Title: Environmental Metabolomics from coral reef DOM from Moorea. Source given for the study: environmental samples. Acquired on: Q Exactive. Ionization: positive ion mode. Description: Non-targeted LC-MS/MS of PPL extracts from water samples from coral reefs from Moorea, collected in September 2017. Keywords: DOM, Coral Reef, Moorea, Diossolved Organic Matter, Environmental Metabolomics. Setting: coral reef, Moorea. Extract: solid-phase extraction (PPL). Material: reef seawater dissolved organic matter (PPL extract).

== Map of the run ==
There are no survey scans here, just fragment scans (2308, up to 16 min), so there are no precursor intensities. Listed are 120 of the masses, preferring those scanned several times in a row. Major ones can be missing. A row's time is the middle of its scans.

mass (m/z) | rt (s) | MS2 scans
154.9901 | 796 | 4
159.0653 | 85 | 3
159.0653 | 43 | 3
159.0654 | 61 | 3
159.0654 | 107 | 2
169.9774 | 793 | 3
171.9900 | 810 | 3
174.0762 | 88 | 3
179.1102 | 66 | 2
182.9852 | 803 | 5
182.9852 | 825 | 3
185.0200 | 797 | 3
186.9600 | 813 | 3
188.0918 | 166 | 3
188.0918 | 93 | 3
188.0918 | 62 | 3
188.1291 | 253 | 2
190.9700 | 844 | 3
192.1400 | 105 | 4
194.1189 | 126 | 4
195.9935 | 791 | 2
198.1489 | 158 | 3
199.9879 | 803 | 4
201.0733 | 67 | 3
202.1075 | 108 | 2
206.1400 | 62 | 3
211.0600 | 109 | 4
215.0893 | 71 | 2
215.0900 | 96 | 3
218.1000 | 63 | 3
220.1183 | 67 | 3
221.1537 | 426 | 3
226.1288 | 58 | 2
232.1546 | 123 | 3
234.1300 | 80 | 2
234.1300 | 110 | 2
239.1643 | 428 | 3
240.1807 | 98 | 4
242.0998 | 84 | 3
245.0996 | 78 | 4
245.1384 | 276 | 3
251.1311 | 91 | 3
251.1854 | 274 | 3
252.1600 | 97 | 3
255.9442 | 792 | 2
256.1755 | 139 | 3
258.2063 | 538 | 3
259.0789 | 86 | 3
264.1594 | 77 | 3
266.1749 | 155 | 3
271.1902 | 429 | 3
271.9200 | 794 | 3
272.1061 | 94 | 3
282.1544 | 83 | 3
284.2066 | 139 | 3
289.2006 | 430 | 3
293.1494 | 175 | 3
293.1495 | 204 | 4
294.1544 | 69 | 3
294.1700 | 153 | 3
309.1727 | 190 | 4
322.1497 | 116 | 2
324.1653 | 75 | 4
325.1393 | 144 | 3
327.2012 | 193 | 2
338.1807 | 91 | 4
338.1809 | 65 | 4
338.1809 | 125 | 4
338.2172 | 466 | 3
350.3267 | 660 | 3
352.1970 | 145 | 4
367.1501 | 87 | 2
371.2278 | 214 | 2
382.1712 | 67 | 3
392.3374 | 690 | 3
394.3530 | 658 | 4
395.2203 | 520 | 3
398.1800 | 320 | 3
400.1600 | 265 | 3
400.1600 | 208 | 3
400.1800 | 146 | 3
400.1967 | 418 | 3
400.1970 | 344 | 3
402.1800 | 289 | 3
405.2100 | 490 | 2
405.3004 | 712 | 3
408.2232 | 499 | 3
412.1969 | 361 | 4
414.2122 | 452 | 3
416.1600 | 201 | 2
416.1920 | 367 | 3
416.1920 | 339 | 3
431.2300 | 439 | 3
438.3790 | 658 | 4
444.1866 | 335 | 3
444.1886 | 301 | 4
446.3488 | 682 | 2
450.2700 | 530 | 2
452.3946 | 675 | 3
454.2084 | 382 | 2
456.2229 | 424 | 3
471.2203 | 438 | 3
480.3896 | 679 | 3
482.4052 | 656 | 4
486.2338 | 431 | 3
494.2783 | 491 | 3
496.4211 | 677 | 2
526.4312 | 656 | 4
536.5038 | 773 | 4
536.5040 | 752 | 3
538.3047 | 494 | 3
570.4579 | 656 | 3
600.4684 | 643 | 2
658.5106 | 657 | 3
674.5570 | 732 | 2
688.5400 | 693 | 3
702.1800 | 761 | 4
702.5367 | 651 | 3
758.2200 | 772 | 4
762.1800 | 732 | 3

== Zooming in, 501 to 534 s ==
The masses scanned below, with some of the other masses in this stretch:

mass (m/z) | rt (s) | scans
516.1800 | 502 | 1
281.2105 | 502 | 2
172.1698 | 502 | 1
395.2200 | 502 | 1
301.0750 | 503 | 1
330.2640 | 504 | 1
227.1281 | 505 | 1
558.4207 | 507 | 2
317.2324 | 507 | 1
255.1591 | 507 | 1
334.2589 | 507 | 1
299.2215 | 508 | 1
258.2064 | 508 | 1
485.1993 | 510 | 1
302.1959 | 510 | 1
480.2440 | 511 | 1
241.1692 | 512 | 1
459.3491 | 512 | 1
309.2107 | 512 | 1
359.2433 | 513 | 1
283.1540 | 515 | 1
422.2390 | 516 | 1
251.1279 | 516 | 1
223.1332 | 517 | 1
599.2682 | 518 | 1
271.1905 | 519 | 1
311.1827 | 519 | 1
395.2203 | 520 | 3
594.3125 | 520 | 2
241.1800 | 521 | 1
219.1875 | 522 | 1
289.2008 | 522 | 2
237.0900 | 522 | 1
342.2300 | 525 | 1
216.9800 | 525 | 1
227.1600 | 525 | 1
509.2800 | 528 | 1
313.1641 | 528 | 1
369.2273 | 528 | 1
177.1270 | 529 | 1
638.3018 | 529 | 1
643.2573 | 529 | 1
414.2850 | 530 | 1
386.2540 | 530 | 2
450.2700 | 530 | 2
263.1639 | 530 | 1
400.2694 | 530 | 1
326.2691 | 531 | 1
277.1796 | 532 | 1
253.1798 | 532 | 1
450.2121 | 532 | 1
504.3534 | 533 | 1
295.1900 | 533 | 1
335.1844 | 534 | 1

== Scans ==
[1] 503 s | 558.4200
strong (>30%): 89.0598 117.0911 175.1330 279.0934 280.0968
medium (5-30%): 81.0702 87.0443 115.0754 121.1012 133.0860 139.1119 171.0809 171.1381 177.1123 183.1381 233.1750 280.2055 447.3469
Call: Tentatively PPG (9), CC(O)COC(C)COC(C)COC(C)COC(C)COC(C)COC(C)COC(C)COC(C)CO or a related isomer (C27H56O10, [M+NH4]+). Estimated probability 0.66.
Peak assignments: 280.2055 C20H26N+ | 233.1750 C12H25O4+ | 183.1381 C11H19O2+ | 177.1123 C8H17O4+ | 175.1330 C9H19O3+ | 171.1381 C10H19O2+ | 171.0809 C12H11O+ | 139.1119 C9H15O+ | 133.0860 C6H13O3+ | 121.1012 C9H13+ | 117.0911 C6H13O2+ | 115.0754 C6H11O2+ | 89.0598 C4H9O2+ | 87.0443 C4H7O2+ | 81.0702 C6H9+
Structure candidates for C27H56O10 [M+NH4]+, most likely first: 0.37 PPG (9), CC(O)COC(C)COC(C)COC(C)COC(C)COC(C)COC(C)COC(C)COC(C)CO | 0.63 not listed

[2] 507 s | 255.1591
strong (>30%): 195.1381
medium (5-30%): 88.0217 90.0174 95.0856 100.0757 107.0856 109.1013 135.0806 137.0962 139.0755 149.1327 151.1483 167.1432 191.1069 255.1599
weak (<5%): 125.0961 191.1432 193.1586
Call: C14H23O4+; most likely C14H22O4 as [M+H]+. No structure assigned. Estimated probability 0.88.
Peak assignments: 255.1599 C14H23O4+ precursor | 195.1381 C12H19O2+ (loss of C2H4O2) | 193.1586 C13H21O+ (loss of CH2O3) | 191.1432 C13H19O+ (loss of CH2O2 + H2O) | 191.1069 C12H15O2+ | 167.1432 C11H19O+ (loss of C3H4O3) | 151.1483 C11H19+ | 149.1327 C11H17+ | 139.0755 C8H11O2+ | 137.0962 C9H13O+ | 135.0806 C9H11O+ | 125.0961 C8H13O+ | 109.1013 C8H13+ | 107.0856 C8H11+ | 95.0856 C7H11+

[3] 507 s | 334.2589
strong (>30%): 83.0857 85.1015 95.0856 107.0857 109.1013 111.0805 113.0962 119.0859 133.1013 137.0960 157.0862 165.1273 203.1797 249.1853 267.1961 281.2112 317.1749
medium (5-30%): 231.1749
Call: C17H36NO5+; most likely C17H32O5 as [M+NH4]+. No structure assigned. Estimated probability 0.88.
Peak assignments: 281.2112 C17H29O3+ (loss of 2 H2O + NH3) | 267.1961 C16H27O3+ | 249.1853 C16H25O2+ | 231.1749 C16H23O+ | 203.1797 C15H23+ | 165.1273 C11H17O+ | 157.0862 C8H13O3+ | 137.0960 C9H13O+ | 133.1013 C10H13+ | 119.0859 C9H11+ | 113.0962 C7H13O+ | 111.0805 C7H11O+ | 109.1013 C8H13+ | 107.0857 C8H11+ | 95.0856 C7H11+ | 85.1015 C6H13+ | 83.0857 C6H11+

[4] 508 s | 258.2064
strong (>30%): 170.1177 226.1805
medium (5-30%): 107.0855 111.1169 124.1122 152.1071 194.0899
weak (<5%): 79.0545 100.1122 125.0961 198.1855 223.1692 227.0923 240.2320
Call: C14H28NO3+; most likely C14H27NO3 as [M+H]+. No structure assigned. Estimated probability 0.95.
Peak assignments: 226.1805 C13H24NO2+ (loss of CH4O) | 198.1855 C12H24NO+ (loss of C2H4O2) | 170.1177 C9H16NO2+ (loss of C5H12O) | 125.0961 C8H13O+ | 124.1122 C8H14N+ | 111.1169 C8H15+ | 107.0855 C8H11+
Structure candidates for C14H27NO3 [M+H]+, most likely first: 0.11 9-oxo-9-(pentylamino)nonanoic acid, CCCCCNC(=O)CCCCCCCC(=O)O | 0.07 CCC(C)CNC(=O)CCCCCCCC(=O)O (in silico) | 0.82 not listed

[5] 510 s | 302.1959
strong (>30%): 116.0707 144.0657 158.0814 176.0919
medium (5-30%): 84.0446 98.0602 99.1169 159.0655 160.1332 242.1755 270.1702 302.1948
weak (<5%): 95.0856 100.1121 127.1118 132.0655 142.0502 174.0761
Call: [M+H]+ of C15H27NO5; probably Glu-C10:0, CCCCCCCCCC(=O)NC(CCC(=O)O)C(=O)O or a near isomer. Estimated probability 0.90.
Peak assignments: 302.1948 C15H28NO5+ precursor | 270.1702 C14H24NO4+ (loss of CH4O) | 242.1755 C13H24NO3+ (loss of C2H4O2) | 176.0919 C7H14NO4+ | 160.1332 C8H18NO2+ | 159.0655 C7H11O4+ | 158.0814 C7H12NO3+ | 144.0657 C6H10NO3+ | 116.0707 C5H10NO2+ | 100.1121 C6H14N+ | 99.1169 C7H15+ | 98.0602 C5H8NO+ | 84.0446 C4H6NO+

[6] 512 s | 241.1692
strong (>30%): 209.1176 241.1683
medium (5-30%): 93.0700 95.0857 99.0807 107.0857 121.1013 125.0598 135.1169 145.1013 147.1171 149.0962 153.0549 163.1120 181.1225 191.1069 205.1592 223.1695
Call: Small ions: 147.1171 C11H15+, 145.1013 C11H13+, 135.1169 C10H15+, 121.1013 C9H13+, 107.0857 C8H11+, 95.0857 C7H11+, 93.0700 C7H9+.

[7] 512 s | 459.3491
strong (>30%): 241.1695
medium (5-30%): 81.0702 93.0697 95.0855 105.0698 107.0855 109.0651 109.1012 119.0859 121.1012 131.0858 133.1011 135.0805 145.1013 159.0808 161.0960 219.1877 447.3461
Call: Small ions: 145.1013 C11H13+, 135.0805 C9H11O+, 133.1011 C10H13+, 131.0858 C10H11+, 121.1012 C9H13+, 119.0859 C9H11+, 109.1012 C8H13+, 109.0651 C7H9O+, 107.0855 C8H11+, 105.0698 C8H9+, 95.0855 C7H11+, 93.0697 C7H9+, 81.0702 C6H9+.

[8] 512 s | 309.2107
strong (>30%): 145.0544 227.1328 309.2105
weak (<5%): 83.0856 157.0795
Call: Tentative composition C16H29N4S+. Estimated probability 0.68.
Peak assignments: 309.2105 C16H29N4S+ precursor | 227.1328 C10H19N4S+ (loss of C6H10) | 145.0544 C4H9N4S+
Structure candidates for C16H28N4S [M+H]+, most likely first: 0.14 CN(C)c1nsc(N(C2CCCCC2)C2CCCCC2)n1 (in silico) | 0.86 not listed

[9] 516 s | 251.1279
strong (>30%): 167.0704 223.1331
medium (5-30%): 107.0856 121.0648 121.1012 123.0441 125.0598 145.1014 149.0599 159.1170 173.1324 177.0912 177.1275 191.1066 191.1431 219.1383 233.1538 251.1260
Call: Ion formula C14H19O4+; adduct and structure open. Estimated probability 1.00.
Peak assignments: 251.1260 C14H19O4+ precursor | 223.1331 C13H19O3+ (loss of CO) | 191.1066 C12H15O2+ (loss of C2H4O2) | 177.1275 C12H17O+ (loss of C2H2O3) | 177.0912 C11H13O2+ (loss of C3H6O2) | 173.1324 C13H17+ (loss of CH2O4) | 167.0704 C9H11O3+ (loss of C5H8O) | 159.1170 C12H15+ (loss of C2H4O4) | 149.0599 C9H9O2+ | 145.1014 C11H13+ | 125.0598 C7H9O2+ | 123.0441 C7H7O2+ | 121.1012 C9H13+ | 121.0648 C8H9O+ | 107.0856 C8H11+

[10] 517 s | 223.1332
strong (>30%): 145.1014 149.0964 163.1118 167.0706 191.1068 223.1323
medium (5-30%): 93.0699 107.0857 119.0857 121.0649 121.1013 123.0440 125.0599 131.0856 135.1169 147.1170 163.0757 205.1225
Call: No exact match. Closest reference: Methyl jasmonate, CCC=CCC1C(=O)CCC1CC(=O)OC ([M+H]+ 225.1485), shifted by -2.0157 (-H2). (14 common, 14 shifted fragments) That gives C13H18O3 ([M+H]+). The formula is firmer than the structure.
Peak assignments: 223.1323 C13H19O3+ precursor | 205.1225 C13H17O2+ (loss of H2O) | 191.1068 C12H15O2+ (loss of CH4O) | 167.0706 C9H11O3+ (loss of C4H8) | 163.1118 C11H15O+ (loss of C2H4O2) | 163.0757 C10H11O2+ (loss of C3H8O) | 149.0964 C10H13O+ (loss of C3H6O2) | 147.1170 C11H15+ (loss of C2H4O3) | 145.1014 C11H13+ (loss of C2H6O3) | 131.0856 C10H11+ (loss of C3H8O3) | 121.1013 C9H13+ | 121.0649 C8H9O+ | 119.0857 C9H11+ | 107.0857 C8H11+ | 93.0699 C7H9+

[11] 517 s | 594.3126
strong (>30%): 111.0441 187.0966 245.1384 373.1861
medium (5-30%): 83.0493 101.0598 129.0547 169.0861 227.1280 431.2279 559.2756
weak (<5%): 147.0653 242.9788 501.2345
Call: C27H48NO13+; most likely C27H44O13 as [M+NH4]+. No structure assigned. Estimated probability 0.98.
Peak assignments: 559.2756 C27H43O12+ (loss of H2O + NH3) | 431.2279 C21H35O9+ | 373.1861 C18H29O8+ | 245.1384 C12H21O5+ | 227.1280 C12H19O4+ | 187.0966 C9H15O4+ | 169.0861 C9H13O3+ | 147.0653 C6H11O4+ | 129.0547 C6H9O3+ | 111.0441 C6H7O2+ | 101.0598 C5H9O2+ | 83.0493 C5H7O+

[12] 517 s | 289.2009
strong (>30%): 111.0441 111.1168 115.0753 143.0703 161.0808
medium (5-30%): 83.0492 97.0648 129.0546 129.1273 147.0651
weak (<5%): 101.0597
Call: C15H29O5+; most likely C15H28O5 as [M+H]+. No structure assigned. Estimated probability 0.99.
Peak assignments: 161.0808 C7H13O4+ | 147.0651 C6H11O4+ | 143.0703 C7H11O3+ | 129.1273 C8H17O+ | 129.0546 C6H9O3+ | 115.0753 C6H11O2+ | 111.1168 C8H15+ | 111.0441 C6H7O2+ | 101.0597 C5H9O2+ | 97.0648 C6H9O+ | 83.0492 C5H7O+
Structure candidates for C15H28O5 [M+H]+, most likely first: 0.09 O=C(O)CCCCCC(=O)OCCCCCCCCO (in silico) | 0.06 COC(=O)CCCCC(=O)OCCCCCCCCO (in silico) | 0.85 not listed

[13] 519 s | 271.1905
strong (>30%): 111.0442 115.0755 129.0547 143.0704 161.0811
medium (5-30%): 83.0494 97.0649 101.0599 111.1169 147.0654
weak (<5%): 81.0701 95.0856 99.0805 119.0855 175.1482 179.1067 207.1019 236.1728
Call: Comes out with scan 12, and the two masses fit one molecule, C15H28O5, as [M+H]+ there and [M+H-H2O]+ here. That would make the ion C15H27O4+.
Peak assignments: 161.0811 C7H13O4+ | 147.0654 C6H11O4+ | 143.0704 C7H11O3+ | 129.0547 C6H9O3+ | 115.0755 C6H11O2+ | 111.1169 C8H15+ | 111.0442 C6H7O2+ | 101.0599 C5H9O2+ | 97.0649 C6H9O+ | 83.0494 C5H7O+

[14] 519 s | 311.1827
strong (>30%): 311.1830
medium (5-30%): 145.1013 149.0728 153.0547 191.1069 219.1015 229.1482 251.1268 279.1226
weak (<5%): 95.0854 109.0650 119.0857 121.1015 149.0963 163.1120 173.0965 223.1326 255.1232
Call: Appears at about the same time as scan 12, and together they fit one molecule, C15H28O5, as [M+H]+ there and [M+Na]+ here. That would make the ion C15H28NaO5+.
Peak assignments: 311.1830 C15H28NaO5+ precursor | 223.1326 C13H19O3+ | 191.1069 C12H15O2+ | 173.0965 C12H13O+ | 163.1120 C11H15O+ | 153.0547 C8H9O3+ | 149.0963 C10H13O+ | 145.1013 C11H13+ | 121.1015 C9H13+ | 119.0857 C9H11+ | 109.0650 C7H9O+ | 95.0854 C7H11+

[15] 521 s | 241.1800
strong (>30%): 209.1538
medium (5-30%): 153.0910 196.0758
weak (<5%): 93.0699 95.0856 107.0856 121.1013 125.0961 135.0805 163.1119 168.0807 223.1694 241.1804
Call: Ion formula C14H25O3+; adduct and structure open. Estimated probability 1.00.
Peak assignments: 241.1804 C14H25O3+ precursor | 209.1538 C13H21O2+ (loss of CH4O) | 153.0910 C9H13O2+ (loss of C5H12O)

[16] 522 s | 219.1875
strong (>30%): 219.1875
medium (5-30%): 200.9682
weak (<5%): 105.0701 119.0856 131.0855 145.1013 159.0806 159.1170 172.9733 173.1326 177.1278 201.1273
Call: Small ions: 173.1326 C13H17+, 159.1170 C12H15+, 131.0855 C10H11+.

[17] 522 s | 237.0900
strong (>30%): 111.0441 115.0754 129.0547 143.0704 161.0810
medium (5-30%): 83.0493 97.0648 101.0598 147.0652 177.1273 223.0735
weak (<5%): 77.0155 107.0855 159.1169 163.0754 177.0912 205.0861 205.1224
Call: Tentative composition C10H18ClO4+. Estimated probability 0.64.
Peak assignments: 223.0735 C9H16ClO4+ (loss of CH2) | 161.0810 C7H13O4+ (loss of C3H5Cl) | 147.0652 C6H11O4+ (loss of C4H7Cl) | 143.0704 C7H11O3+ (loss of C3H7ClO) | 129.0547 C6H9O3+ | 115.0754 C6H11O2+ | 111.0441 C6H7O2+ | 101.0598 C5H9O2+ | 97.0648 C6H9O+ | 83.0493 C5H7O+

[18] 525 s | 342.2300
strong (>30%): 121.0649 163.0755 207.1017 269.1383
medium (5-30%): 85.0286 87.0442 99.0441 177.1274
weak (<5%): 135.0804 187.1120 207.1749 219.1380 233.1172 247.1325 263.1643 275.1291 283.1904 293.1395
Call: Small ions: 121.0649 C8H9O+, 99.0441 C5H7O2+, 87.0442 C4H7O2+, 85.0286 C4H5O2+.

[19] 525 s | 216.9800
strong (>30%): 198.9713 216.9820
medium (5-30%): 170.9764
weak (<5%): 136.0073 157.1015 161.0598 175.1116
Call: C9H7Cl2O2+; most likely C9H6Cl2O2 as [M+H]+. No structure assigned. Estimated probability 0.88.
Peak assignments: 216.9820 C9H7Cl2O2+ precursor | 198.9713 C9H5Cl2O+ (loss of H2O) | 170.9764 C8H5Cl2+ (loss of CH2O2)

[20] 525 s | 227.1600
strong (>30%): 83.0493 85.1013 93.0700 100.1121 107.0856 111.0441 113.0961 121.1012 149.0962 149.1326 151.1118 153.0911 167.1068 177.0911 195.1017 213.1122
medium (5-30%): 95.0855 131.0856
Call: Small ions: 85.1013 C6H13+.

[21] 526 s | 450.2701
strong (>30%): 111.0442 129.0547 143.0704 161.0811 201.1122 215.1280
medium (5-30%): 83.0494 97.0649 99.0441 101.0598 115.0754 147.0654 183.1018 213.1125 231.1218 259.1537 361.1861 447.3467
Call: C21H40NO9+; most likely C21H36O9 as [M+NH4]+. No structure assigned. Estimated probability 0.96.
Peak assignments: 361.1861 C17H29O8+ (loss of C4H11NO) | 259.1537 C13H23O5+ | 231.1218 C11H19O5+ | 215.1280 C11H19O4+ | 213.1125 C11H17O4+ | 201.1122 C10H17O4+ | 183.1018 C10H15O3+ | 161.0811 C7H13O4+ | 147.0654 C6H11O4+ | 143.0704 C7H11O3+ | 129.0547 C6H9O3+ | 115.0754 C6H11O2+ | 111.0442 C6H7O2+ | 101.0598 C5H9O2+ | 99.0441 C5H7O2+ | 97.0649 C6H9O+ | 83.0494 C5H7O+

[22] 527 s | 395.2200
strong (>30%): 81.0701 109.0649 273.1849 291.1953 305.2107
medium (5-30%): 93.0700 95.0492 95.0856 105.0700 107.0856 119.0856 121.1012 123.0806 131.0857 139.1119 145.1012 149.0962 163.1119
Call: Small ions: 163.1119 C11H15O+, 149.0962 C10H13O+, 145.1012 C11H13+, 139.1119 C9H15O+, 131.0857 C10H11+, 123.0806 C8H11O+, 121.1012 C9H13+, 119.0856 C9H11+, 109.0649 C7H9O+, 107.0856 C8H11+, 105.0700 C8H9+, 95.0856 C7H11+, 95.0492 C6H7O+, 93.0700 C7H9+, 81.0701 C6H9+.

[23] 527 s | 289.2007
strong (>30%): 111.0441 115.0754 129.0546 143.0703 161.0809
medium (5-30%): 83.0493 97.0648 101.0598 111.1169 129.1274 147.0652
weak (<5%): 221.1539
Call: C15H29O5+; most likely C15H28O5 as [M+H]+. No structure assigned. Estimated probability 0.99.
Peak assignments: 161.0809 C7H13O4+ | 147.0652 C6H11O4+ | 143.0703 C7H11O3+ | 129.1274 C8H17O+ | 129.0546 C6H9O3+ | 115.0754 C6H11O2+ | 111.1169 C8H15+ | 111.0441 C6H7O2+ | 101.0598 C5H9O2+ | 97.0648 C6H9O+ | 83.0493 C5H7O+
Structure candidates for C15H28O5 [M+H]+, most likely first: 0.09 O=C(O)CCCCCC(=O)OCCCCCCCCO (in silico) | 0.06 COC(=O)CCCCC(=O)OCCCCCCCCO (in silico) | 0.85 not listed

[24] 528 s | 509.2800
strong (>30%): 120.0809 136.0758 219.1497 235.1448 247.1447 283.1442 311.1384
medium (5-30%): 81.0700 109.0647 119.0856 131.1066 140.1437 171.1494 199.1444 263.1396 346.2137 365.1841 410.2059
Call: Small ions: 171.1494 C9H19N2O+, 140.1437 C9H18N+, 136.0758 C8H10NO+, 131.1066 C7H15O2+, 120.0809 C8H10N+, 119.0856 C9H11+, 109.0647 C7H9O+, 81.0700 C6H9+. Tentative formulas, best first: C33H37N2O3+ 0.35; C25H41N4O5S+ 0.09.

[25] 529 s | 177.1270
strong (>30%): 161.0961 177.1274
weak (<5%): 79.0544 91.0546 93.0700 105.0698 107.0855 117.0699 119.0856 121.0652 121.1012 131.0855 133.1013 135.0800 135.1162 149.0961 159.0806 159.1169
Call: Ion formula C12H17O+; adduct and structure open. Estimated probability 0.97.
Peak assignments: 177.1274 C12H17O+ precursor | 161.0961 C11H13O+ (loss of CH4) | 159.1169 C12H15+ (loss of H2O) | 149.0961 C10H13O+ (loss of C2H4) | 135.1162 C10H15+ (loss of C2H2O) | 135.0800 C9H11O+ (loss of C3H6) | 133.1013 C10H13+ (loss of C2H4O) | 131.0855 C10H11+ (loss of C2H6O) | 121.1012 C9H13+ (loss of C3H4O) | 121.0652 C8H9O+ (loss of C4H8) | 119.0856 C9H11+ (loss of C3H6O) | 117.0699 C9H9+ (loss of C3H8O) | 107.0855 C8H11+ (loss of C4H6O) | 105.0698 C8H9+ (loss of C4H8O) | 93.0700 C7H9+ (loss of C5H8O) | 91.0546 C7H7+ (loss of C5H10O) | 79.0544 C6H7+ (loss of C6H10O)

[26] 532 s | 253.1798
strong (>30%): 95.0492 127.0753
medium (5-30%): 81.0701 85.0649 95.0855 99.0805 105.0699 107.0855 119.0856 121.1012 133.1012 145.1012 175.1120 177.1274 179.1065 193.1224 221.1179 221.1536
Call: C15H25O3+; most likely C15H24O3 as [M+H]+. No structure assigned. Estimated probability 0.89.
Peak assignments: 221.1536 C14H21O2+ (loss of CH4O) | 193.1224 C12H17O2+ (loss of C3H8O) | 179.1065 C11H15O2+ (loss of C4H10O) | 177.1274 C12H17O+ (loss of C3H8O2) | 175.1120 C12H15O+ | 133.1012 C10H13+ | 127.0753 C7H11O2+ | 121.1012 C9H13+ | 119.0856 C9H11+ | 107.0855 C8H11+ | 105.0699 C8H9+ | 99.0805 C6H11O+ | 95.0855 C7H11+ | 95.0492 C6H7O+ | 85.0649 C5H9O+ | 81.0701 C6H9+

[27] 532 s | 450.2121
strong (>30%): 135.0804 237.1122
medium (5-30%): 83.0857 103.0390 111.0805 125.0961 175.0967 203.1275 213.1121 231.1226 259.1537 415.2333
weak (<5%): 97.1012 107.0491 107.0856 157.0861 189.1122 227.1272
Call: C23H32NO8+; most likely C23H28O8 as [M+NH4]+. No structure assigned. Estimated probability 0.96.
Peak assignments: 259.1537 C13H23O5+ | 237.1122 C13H17O4+ | 231.1226 C11H19O5+ | 213.1121 C11H17O4+ | 203.1275 C10H19O4+ | 175.0967 C8H15O4+ | 135.0804 C9H11O+ | 125.0961 C8H13O+ | 111.0805 C7H11O+ | 103.0390 C4H7O3+ | 97.1012 C7H13+ | 83.0857 C6H11+

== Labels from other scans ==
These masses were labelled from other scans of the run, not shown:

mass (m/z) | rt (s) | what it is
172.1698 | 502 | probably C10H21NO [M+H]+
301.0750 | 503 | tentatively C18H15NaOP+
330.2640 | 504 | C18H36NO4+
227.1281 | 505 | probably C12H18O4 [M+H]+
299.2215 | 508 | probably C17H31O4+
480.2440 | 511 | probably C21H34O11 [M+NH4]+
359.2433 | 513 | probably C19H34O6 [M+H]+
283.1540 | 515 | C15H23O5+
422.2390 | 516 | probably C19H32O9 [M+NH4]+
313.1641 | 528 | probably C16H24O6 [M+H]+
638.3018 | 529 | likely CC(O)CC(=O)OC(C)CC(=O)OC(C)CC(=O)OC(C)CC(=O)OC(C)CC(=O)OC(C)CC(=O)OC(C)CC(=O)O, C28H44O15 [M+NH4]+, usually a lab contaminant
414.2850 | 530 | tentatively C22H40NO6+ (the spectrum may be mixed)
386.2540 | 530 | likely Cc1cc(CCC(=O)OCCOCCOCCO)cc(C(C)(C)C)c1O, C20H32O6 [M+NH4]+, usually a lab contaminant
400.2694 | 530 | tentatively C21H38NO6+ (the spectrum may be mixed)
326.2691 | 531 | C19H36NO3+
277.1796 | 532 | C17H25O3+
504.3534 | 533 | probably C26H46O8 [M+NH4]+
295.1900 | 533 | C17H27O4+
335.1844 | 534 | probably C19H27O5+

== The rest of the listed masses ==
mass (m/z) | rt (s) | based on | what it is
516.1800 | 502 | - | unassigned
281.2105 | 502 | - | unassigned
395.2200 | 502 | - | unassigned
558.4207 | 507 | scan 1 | tentatively PPG (9) or an isomer, C27H56O10 [M+NH4]+, usually a lab contaminant
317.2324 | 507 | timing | probably [M+H]+ of the molecule that gives 334.2589 (C17H32O5)
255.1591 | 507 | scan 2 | probably C14H22O4 [M+H]+
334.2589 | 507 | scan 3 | probably C17H32O5 [M+NH4]+
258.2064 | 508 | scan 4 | probably C14H27NO3 [M+H]+
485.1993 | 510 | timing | probably [M+Na]+ of the molecule that gives 480.2440 (C21H34O11)
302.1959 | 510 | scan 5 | likely Glu-C10:0 or an isomer, C15H27NO5 [M+H]+
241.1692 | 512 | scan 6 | unassigned
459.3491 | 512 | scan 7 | unassigned
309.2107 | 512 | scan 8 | tentatively C16H29N4S+
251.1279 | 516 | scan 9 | C14H19O4+
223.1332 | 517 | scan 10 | probably C13H18O3 [M+H]+
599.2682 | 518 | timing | probably [M+Na]+ of the molecule that gives 594.3125 (C27H44O13)
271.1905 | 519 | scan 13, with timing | probably [M+H-H2O]+ of the molecule that gives 289.2008 (C15H28O5)
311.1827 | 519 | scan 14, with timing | probably [M+Na]+ of the molecule that gives 289.2008 (C15H28O5)
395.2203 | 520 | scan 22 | unassigned
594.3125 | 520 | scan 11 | probably C27H44O13 [M+NH4]+
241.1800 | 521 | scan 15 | C14H25O3+
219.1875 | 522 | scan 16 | unassigned
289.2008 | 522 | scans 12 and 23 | probably C15H28O5 [M+H]+
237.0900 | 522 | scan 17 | tentatively C10H18ClO4+
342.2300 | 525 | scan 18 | unassigned
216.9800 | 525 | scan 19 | probably C9H6Cl2O2 [M+H]+
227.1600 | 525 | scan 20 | unassigned
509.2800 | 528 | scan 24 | unassigned
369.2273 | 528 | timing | probably [M+H]+ of the molecule that gives 386.2540 (likely Cc1cc(CCC(=O)OCCOCCOCCO)cc(C(C)(C)C)c1O), usually a lab contaminant
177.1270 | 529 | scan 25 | C12H17O+
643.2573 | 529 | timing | probably [M+Na]+ of the molecule that gives 638.3018 (C28H44O15), usually a lab contaminant
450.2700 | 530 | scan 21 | probably C21H36O9 [M+NH4]+
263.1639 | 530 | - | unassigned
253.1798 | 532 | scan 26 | probably C15H24O3 [M+H]+
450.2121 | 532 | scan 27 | probably C23H28O8 [M+NH4]+

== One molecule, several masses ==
- At 507 s, 2 masses probably come from one molecule, C17H32O5: 334.2589 [M+NH4]+ and 317.2324 [M+H]+.
- At 511 s, 2 masses probably come from one molecule, C21H34O11: 480.2440 [M+NH4]+ and 485.1993 [M+Na]+.
- At 520 s, 2 masses probably come from one molecule, C27H44O13: 594.3125 [M+NH4]+ and 599.2682 [M+Na]+.
- At 522 s, 3 masses probably come from one molecule, C15H28O5: 289.2008 [M+H]+, 311.1827 [M+Na]+ and 271.1905 [M+H-H2O]+.
- At 529 s, 2 masses probably come from one molecule, likely CC(O)CC(=O)OC(C)CC(=O)OC(C)CC(=O)OC(C)CC(=O)OC(C)CC(=O)OC(C)CC(=O)OC(C)CC(=O)O (C28H44O15), usually a lab contaminant: 638.3018 [M+NH4]+ and 643.2573 [M+Na]+.
- At 530 s, 2 masses probably come from one molecule, likely Cc1cc(CCC(=O)OCCOCCOCCO)cc(C(C)(C)C)c1O (C20H32O6), usually a lab contaminant: 386.2540 [M+NH4]+ and 369.2273 [M+H]+.